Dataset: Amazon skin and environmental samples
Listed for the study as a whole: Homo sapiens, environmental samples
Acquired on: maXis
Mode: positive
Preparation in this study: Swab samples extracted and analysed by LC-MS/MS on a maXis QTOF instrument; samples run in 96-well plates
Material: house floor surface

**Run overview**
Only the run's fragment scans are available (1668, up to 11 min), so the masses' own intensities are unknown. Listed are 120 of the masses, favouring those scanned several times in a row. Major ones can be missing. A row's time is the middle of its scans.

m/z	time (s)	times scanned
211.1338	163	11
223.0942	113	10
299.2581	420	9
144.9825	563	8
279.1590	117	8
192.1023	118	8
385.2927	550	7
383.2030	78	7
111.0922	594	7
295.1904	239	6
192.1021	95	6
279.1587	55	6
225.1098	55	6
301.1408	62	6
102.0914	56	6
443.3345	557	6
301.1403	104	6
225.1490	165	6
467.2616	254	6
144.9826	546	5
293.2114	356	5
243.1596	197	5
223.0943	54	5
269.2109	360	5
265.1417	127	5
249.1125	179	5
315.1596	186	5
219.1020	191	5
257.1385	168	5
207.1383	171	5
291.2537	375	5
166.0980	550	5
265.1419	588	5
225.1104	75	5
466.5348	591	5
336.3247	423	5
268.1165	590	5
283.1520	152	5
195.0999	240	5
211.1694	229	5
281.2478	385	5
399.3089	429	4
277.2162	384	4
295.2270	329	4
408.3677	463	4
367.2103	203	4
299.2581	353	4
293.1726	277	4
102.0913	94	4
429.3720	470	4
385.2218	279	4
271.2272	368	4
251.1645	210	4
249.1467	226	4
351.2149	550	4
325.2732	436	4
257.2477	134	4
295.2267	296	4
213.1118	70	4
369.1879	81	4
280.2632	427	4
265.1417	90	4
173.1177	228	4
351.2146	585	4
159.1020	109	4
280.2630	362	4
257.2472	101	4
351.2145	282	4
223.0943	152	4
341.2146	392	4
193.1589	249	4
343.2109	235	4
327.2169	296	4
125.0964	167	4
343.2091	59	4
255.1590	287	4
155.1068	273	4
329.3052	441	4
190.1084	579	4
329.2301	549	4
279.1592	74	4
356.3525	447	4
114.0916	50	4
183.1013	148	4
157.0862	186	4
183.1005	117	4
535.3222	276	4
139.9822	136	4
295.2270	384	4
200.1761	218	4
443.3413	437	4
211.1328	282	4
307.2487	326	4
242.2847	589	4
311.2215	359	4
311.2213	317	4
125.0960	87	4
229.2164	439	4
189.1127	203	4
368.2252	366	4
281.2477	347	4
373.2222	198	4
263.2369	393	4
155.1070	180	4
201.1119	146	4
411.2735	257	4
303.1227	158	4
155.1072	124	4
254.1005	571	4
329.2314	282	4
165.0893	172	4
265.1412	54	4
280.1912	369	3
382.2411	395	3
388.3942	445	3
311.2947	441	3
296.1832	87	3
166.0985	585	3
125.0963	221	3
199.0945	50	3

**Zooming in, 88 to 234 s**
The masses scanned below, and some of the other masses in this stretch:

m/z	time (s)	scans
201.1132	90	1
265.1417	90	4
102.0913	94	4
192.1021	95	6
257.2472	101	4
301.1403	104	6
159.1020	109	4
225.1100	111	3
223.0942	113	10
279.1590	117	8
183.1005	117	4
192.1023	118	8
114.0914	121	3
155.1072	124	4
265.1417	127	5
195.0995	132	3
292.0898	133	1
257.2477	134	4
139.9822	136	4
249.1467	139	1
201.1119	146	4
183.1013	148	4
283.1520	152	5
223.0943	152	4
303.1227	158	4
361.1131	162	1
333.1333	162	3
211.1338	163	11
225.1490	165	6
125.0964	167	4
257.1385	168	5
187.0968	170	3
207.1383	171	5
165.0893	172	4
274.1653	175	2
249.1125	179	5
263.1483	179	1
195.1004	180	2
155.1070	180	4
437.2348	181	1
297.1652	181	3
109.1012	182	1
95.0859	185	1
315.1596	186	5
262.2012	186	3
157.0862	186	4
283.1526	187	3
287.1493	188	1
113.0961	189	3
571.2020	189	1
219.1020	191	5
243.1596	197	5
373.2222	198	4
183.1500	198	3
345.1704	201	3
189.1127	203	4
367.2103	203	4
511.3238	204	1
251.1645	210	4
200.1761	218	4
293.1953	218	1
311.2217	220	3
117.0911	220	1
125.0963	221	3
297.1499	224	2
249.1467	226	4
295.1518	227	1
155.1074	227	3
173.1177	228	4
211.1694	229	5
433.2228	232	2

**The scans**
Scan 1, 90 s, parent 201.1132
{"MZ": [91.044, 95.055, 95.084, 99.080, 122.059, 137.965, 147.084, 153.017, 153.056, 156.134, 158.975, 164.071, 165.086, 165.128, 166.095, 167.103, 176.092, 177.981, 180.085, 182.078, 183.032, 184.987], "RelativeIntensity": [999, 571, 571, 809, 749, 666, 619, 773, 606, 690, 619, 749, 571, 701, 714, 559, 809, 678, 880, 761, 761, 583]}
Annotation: Ion formula probably C10H17O4+. The call may need more than this one scan. Much of the strong signal is not assigned to this ion.

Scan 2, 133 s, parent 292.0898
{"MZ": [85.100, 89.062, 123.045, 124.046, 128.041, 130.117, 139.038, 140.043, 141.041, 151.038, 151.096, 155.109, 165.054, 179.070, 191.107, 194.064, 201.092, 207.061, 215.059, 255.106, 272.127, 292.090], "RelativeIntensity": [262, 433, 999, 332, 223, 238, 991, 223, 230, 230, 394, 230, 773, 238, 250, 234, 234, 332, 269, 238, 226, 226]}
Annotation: Ion formula probably C15H15O6+. The selected precursor is its M+1 isotope peak.

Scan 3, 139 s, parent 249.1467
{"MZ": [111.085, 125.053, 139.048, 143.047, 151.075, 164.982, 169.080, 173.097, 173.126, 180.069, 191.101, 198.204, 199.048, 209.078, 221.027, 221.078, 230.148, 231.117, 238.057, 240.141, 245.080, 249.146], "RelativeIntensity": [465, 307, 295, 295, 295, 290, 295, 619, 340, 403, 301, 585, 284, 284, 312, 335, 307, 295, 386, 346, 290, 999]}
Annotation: Ion formula probably C13H22NaO3+. This ion alone may not settle the call. Much of the strong signal is not assigned to this ion.

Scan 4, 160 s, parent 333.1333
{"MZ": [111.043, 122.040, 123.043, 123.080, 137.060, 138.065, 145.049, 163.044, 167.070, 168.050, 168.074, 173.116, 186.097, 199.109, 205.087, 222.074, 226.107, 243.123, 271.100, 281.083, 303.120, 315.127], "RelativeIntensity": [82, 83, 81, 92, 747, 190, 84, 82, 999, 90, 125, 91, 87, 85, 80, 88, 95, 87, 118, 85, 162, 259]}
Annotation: Composition C18H21O6+; not identified further. (p = 0.91).
Peaks:
  123.080: C8H11O+
  137.060: C8H9O2+
  145.049: C6H9O4+
  167.070: C9H11O3+
  205.087: C12H13O3+

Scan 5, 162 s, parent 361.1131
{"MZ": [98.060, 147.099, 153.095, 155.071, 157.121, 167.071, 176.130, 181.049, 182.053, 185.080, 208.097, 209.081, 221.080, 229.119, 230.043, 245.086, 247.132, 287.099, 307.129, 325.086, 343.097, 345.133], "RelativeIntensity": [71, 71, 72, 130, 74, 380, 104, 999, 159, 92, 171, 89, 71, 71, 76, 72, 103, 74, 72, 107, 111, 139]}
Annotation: Composition C15H21O10+; not identified further. (p = 0.92).
Peaks:
  155.071: C8H11O3+
  167.071: C9H11O3+
  181.049: C9H9O4+
  185.080: C9H13O4+
  209.081: C11H13O4+
  221.080: C12H13O4+
  245.086: C7H17O9+

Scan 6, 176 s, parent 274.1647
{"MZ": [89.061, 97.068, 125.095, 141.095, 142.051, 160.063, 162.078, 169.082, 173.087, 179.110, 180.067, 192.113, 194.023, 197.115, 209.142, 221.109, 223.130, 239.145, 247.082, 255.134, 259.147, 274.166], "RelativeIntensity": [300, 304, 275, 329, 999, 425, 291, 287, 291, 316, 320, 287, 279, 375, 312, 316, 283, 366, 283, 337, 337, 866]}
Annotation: Ion formula probably C13H24NO5+. This scan alone may not settle the call. Much of the strong signal is not assigned to this ion.

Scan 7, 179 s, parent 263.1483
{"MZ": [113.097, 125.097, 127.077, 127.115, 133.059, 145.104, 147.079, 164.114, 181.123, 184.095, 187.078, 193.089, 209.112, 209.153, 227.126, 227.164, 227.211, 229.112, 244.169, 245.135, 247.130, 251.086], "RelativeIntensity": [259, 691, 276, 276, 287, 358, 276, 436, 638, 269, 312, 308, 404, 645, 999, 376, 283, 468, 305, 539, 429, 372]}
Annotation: Ion formula probably C12H23O6+. This scan alone may not settle the call. Much of the strong signal is not assigned to this ion.

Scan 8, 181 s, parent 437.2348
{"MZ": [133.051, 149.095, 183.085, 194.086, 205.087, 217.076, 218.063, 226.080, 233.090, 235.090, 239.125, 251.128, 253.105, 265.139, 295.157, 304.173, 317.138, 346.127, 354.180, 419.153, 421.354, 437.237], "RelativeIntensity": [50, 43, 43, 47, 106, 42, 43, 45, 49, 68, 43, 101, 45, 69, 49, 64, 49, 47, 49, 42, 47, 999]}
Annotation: Ion formula probably C18H38NaO10+. This ion alone may not settle the call.

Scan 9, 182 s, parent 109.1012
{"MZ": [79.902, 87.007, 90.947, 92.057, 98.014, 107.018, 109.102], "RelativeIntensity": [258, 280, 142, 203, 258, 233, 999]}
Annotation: Ion formula probably C8H13+.

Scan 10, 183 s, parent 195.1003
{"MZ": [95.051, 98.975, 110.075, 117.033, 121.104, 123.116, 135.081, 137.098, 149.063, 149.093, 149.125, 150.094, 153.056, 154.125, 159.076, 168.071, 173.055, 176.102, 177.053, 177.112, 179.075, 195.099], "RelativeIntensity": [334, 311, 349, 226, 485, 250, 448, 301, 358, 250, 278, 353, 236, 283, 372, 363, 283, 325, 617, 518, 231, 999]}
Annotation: Not annotated.

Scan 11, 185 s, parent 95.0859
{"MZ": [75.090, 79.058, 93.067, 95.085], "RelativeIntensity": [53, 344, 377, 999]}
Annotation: Ion formula probably C7H11+.

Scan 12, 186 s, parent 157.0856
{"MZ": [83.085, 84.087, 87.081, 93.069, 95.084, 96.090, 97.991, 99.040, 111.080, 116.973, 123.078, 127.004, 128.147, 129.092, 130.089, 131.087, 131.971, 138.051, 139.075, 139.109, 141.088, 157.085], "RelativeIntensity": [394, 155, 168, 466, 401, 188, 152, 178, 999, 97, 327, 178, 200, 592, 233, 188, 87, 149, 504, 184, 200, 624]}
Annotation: Composition C8H13O3+; not identified further. (p = 0.99).
Peaks:
  83.085: C6H11+ (C2H2O3 lost)
  87.081: C5H11O+ (C3H2O2 lost)
  93.069: C7H9+ (CH2O2 + H2O lost)
  111.080: C7H11O+ (CH2O2 lost)
  129.092: C7H13O2+ (CO lost)
  139.075: C8H11O2+ (H2O lost)
  157.085: C8H13O3+ (precursor)

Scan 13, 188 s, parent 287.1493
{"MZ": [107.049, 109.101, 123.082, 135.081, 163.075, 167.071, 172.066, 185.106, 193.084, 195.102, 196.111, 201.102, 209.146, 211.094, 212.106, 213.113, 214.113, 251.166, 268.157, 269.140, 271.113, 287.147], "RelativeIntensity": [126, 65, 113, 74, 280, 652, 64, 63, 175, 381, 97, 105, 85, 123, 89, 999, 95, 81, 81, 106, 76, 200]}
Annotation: Ion formula probably C14H23O6+. (p = 0.54).
Peaks:
  107.049: C7H7O+
  109.101: C8H13+
  135.081: C9H11O+
  167.071: C9H11O3+
  195.102: C11H15O3+ (C3H8O3 lost)
  213.113: C11H17O4+ (C3H6O2 lost)
  269.140: C14H21O5+ (H2O lost)
  287.147: C14H23O6+ (precursor)

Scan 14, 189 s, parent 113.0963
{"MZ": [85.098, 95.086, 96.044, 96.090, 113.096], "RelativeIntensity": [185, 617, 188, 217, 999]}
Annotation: Ion C7H13O+, likely [M+H]+ of C7H12O; structure open. (p = 0.87).
Peaks:
  95.086: C7H11+ (H2O lost)
  113.096: C7H13O+ (precursor)
Chance of each structure for C7H12O [M+H]+:
  5-Methyl-5-hexen-2-one, C=C(C)CCC(C)=O (13%)
  2-methylcyclohexanone, CC1CCCCC1=O (13%)
  not listed (74%)

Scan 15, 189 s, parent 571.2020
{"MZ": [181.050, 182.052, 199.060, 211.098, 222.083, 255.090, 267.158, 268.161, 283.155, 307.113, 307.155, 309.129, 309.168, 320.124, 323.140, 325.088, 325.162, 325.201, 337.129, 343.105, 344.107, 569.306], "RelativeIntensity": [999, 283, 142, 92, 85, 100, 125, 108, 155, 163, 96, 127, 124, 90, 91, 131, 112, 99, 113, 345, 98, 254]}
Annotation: Ion C26H35O14+, likely [M+H]+ of C26H34O14; structure open. This scan alone may not settle the call. (p = 0.84).
Peaks:
  181.050: C9H9O4+
  199.060: C9H11O5+
  211.098: C11H15O4+
  267.158: C15H23O4+
  283.155: C15H23O5+
  307.113: C23H15O+
  307.155: C17H23O5+
  309.129: C23H17O+
  325.201: C18H29O5+
  337.129: C17H21O7+

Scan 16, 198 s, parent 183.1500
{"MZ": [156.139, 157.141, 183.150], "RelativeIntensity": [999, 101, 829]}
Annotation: Ion C10H19N2O+, likely [M+H]+ of C10H18N2O; structure open. (p = 0.97).
Peaks:
  156.139: C9H18NO+ (HCN lost)
  183.150: C10H19N2O+ (precursor)

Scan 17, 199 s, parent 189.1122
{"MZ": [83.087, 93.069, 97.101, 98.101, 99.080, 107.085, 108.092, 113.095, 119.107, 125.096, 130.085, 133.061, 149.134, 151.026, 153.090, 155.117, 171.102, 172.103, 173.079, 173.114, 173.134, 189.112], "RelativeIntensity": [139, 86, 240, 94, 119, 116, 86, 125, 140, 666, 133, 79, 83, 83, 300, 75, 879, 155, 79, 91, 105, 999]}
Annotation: Composition C9H17O4+; not identified further. (p = 1.00).
Peaks:
  93.069: C7H9+
  97.101: C7H13+ (C2H4O4 lost)
  99.080: C6H11O+ (C3H6O3 lost)
  107.085: C8H11+
  119.107: C6H15O2+ (C3H2O2 lost)
  125.096: C8H13O+ (CH2O2 + H2O lost)
  153.090: C9H13O2+ (2 H2O lost)
  171.102: C9H15O3+ (H2O lost)
  189.112: C9H17O4+ (precursor)
Chance of each structure for C9H16O4 [M+H]+:
  Azelaic acid, O=C(O)CCCCCCCC(=O)O (25%)
  not listed (75%)

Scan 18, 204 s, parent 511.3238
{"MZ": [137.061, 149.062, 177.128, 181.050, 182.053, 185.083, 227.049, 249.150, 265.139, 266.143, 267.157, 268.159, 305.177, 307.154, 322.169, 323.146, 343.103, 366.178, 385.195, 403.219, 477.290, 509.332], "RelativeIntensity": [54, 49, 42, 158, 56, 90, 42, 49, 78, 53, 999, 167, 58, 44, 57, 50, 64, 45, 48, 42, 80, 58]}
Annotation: Composition C26H48NaO8+; not identified further. This scan alone may not settle the call. (p = 0.95).
Peaks:
  177.128: C12H17O+
  181.050: C9H9O4+
  249.150: C15H21O3+
  267.157: C13H24NaO4+
  323.146: C15H24NaO6+

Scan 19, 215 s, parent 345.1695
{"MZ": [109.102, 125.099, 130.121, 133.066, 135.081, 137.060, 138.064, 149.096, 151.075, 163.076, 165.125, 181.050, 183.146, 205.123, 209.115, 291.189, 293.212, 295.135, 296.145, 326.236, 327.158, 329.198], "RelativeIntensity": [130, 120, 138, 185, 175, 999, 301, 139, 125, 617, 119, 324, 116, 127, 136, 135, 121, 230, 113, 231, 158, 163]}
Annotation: Composition C20H25O5+; not identified further. (p = 1.00).
Peaks:
  109.102: C8H13+
  133.066: C9H9O+
  135.081: C9H11O+
  137.060: C8H9O2+
  149.096: C10H13O+
  151.075: C9H11O2+
  163.076: C10H11O2+
  181.050: C9H9O4+
  205.123: C13H17O2+
  327.158: C20H23O4+ (H2O lost)
Chance of each structure:
  Secoisolariciresinol, COc1cc(CC(CO)C(CO)Cc2ccc(O)c(OC)c2)ccc1O as [M+H-H2O]+ (24%)
  3,4-Divanillyltetrahydrofuran, COc1cc(CC2COCC2Cc2ccc(O)c(OC)c2)ccc1O as [M+H]+ (8%)
  not listed (68%)

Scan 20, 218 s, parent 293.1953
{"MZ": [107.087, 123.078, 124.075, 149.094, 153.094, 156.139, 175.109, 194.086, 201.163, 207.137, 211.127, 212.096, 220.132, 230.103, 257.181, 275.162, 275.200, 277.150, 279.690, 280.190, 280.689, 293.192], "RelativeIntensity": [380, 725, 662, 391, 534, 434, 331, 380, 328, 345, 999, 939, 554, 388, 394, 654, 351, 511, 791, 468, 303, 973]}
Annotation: Fragments with one fitting formula: 156.139 C9H18NO+.

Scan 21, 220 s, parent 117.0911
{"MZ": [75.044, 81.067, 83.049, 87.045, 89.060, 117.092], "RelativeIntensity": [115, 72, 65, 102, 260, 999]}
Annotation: Ion C6H13O2+, likely [M+H]+ of C6H12O2; structure open. (p = 0.99). Likely class: Fatty Acyls.
Peaks:
  75.044: C3H7O2+ (C3H6 lost)
  83.049: C5H7O+
  89.060: C4H9O2+ (C2H4 lost)
  117.092: C6H13O2+ (precursor)
Chance of each structure for C6H12O2 [M+H]+:
  hexanoate, CCCCCC(=O)O (37%)
  4-Methylvaleric acid, CC(C)CCC(=O)O (7%)
  2-Methylvaleric Acid, CCCC(C)C(=O)O (4%)
  2,2-dimethylbutyric acid, CCC(C)(C)C(=O)O (3%)
  2-ethylbutyric acid, CCC(CC)C(=O)O (3%)
  not listed (46%)

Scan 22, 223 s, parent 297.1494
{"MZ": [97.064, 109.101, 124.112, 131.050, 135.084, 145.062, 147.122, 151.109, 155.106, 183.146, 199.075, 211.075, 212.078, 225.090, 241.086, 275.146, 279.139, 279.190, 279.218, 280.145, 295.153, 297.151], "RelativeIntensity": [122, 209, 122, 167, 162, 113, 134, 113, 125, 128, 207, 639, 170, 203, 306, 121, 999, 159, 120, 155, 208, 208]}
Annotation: Composition C19H21O3+; not identified further. (p = 0.97).
Peaks:
  97.064: C6H9O+
  109.101: C8H13+
  131.050: C9H7O+
  155.106: C9H15O2+
  199.075: C13H11O2+ (C6H10O lost)
  211.075: C14H11O2+ (C5H10O lost)
  225.090: C15H13O2+ (C4H8O lost)
  241.086: C15H13O3+ (C4H8 lost)
  279.139: C19H19O2+ (H2O lost)
  297.151: C19H21O3+ (precursor)
Chance of each structure for C19H20O3 [M+H]+:
  Cryptotanshinone, CC1COC2=C1C(=O)C(=O)c1c2ccc2c1CCCC2(C)C (9%)
  acerogenin E, O=C1CCCCc2ccc(O)c(c2)-c2cc(ccc2O)CC1 (3%)
  not listed (88%)

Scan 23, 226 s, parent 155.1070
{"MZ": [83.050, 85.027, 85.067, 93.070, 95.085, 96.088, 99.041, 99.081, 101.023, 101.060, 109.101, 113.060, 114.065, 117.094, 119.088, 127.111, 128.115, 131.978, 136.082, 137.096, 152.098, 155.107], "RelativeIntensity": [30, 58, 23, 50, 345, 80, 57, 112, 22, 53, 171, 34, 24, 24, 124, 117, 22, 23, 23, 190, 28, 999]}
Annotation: Ion C9H15O2+, likely [M+H]+ of C9H14O2; structure open. (p = 0.95). Likely class: Lactones.
Peaks:
  93.070: C7H9+ (C2H6O2 lost)
  95.085: C7H11+ (C2H4O2 lost)
  99.081: C6H11O+ (C3H4O lost)
  101.060: C5H9O2+ (C4H6 lost)
  109.101: C8H13+ (CH2O2 lost)
  113.060: C6H9O2+ (C3H6 lost)
  127.111: C8H15O+ (CO lost)
  137.096: C9H13O+ (H2O lost)
  155.107: C9H15O2+ (precursor)
Chance of each structure for C9H14O2 [M+H]+:
  Octahydrocoumarin, trans-(-)-, O=C1CCC2CCCCC2O1 (17%)
  5-pent-1-enyloxolan-2-one, CCCC=CC1CCC(=O)O1 (17%)
  5-(3-methylbut-1-enyl)oxolan-2-one, CC(C)C=CC1CCC(=O)O1 (5%)
  5-(2,2-dimethylcyclopropyl)oxolan-2-one, CC1(C)CC1C1CCC(=O)O1 (3%)
  not listed (58%)

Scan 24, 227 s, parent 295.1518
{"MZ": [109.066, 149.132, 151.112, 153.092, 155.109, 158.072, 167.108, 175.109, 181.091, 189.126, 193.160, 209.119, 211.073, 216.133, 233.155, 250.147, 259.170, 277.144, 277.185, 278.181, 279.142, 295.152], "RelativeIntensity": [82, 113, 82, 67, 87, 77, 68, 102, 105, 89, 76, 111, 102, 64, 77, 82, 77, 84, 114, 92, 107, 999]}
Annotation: Ion formula probably C14H24NaO5+. This ion alone may not settle the call.

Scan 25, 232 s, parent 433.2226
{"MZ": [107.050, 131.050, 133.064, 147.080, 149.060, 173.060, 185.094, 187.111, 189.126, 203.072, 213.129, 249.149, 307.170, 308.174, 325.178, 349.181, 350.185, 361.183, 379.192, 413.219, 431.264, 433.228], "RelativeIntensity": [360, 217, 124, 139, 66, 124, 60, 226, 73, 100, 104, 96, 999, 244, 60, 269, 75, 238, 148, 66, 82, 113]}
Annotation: Ion C24H33O7+, likely [M+H]+ of C24H32O7; structure open. (p = 0.95).
Peaks:
  107.050: C7H7O+
  133.064: C9H9O+
  147.080: C10H11O+
  149.060: C9H9O2+
  173.060: C11H9O2+
  187.111: C13H15O+
  203.072: C12H11O3+
  249.149: C15H21O3+
  307.170: C21H23O2+
  325.178: C21H25O3+
  349.181: C23H25O3+
  379.192: C24H27O4+ (3 H2O lost)

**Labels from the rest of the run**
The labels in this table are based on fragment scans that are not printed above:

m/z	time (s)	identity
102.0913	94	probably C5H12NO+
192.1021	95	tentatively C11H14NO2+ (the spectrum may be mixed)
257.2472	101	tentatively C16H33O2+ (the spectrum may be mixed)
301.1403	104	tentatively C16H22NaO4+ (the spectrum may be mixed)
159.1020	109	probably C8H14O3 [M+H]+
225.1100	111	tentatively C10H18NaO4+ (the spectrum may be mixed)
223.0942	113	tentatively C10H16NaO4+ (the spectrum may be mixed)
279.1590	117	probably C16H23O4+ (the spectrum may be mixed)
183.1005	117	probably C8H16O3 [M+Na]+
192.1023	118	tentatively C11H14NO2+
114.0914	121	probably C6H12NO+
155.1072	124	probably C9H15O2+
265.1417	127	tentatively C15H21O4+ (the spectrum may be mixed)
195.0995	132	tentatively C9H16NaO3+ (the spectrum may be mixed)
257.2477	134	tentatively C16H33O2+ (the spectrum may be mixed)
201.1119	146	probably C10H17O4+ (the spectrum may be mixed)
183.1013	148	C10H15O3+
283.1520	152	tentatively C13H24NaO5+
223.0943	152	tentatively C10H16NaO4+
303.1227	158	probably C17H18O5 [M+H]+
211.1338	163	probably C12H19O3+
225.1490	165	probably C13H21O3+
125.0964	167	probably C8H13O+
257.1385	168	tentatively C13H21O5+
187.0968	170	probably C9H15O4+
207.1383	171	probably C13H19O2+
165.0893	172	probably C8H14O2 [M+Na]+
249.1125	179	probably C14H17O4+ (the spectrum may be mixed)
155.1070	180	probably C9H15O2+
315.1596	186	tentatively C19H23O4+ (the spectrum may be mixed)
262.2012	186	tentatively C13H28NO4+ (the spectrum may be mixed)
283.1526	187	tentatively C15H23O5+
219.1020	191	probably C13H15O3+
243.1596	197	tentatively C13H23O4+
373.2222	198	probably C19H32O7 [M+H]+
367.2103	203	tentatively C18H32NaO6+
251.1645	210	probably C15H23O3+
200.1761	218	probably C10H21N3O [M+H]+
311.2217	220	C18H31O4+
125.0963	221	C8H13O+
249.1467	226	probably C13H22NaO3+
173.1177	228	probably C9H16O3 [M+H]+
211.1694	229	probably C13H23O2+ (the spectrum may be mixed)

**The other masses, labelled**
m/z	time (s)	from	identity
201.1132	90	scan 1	tentatively C10H17O4+ (the spectrum may be mixed)
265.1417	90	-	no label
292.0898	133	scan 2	perhaps an isotope peak of C15H15O6+
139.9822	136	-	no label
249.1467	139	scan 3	tentatively C13H22NaO3+ (the spectrum may be mixed)
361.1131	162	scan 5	C15H21O10+
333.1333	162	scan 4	C18H21O6+
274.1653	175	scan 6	tentatively C13H24NO5+ (the spectrum may be mixed)
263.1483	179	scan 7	tentatively C12H23O6+ (the spectrum may be mixed)
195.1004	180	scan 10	no label
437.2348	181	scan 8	tentatively C18H38NaO10+, in a PEG-type series, so probably a contaminant
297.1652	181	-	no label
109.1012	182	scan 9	tentatively C8H13+
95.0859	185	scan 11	tentatively C7H11+
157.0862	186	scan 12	C8H13O3+
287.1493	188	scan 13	tentatively C14H23O6+
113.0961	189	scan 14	probably C7H12O [M+H]+
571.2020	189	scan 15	probably C26H34O14 [M+H]+
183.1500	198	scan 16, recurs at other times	probably C10H18N2O [M+H]+ (perhaps background, or a peak's tail)
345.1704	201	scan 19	C20H25O5+
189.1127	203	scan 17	C9H17O4+
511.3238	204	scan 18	probably C26H48NaO8+
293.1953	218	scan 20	no label
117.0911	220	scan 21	probably C6H12O2 [M+H]+
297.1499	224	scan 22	C19H21O3+
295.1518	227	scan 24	tentatively C14H24NaO5+
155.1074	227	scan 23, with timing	probably [M+H-H2O]+ of the molecule that gives 173.1177 (C9H16O3)
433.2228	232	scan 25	probably C24H32O7 [M+H]+

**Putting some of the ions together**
- At 228 s, 2 masses probably come from one molecule, C9H16O3: 173.1177 [M+H]+ and 155.1074 [M+H-H2O]+.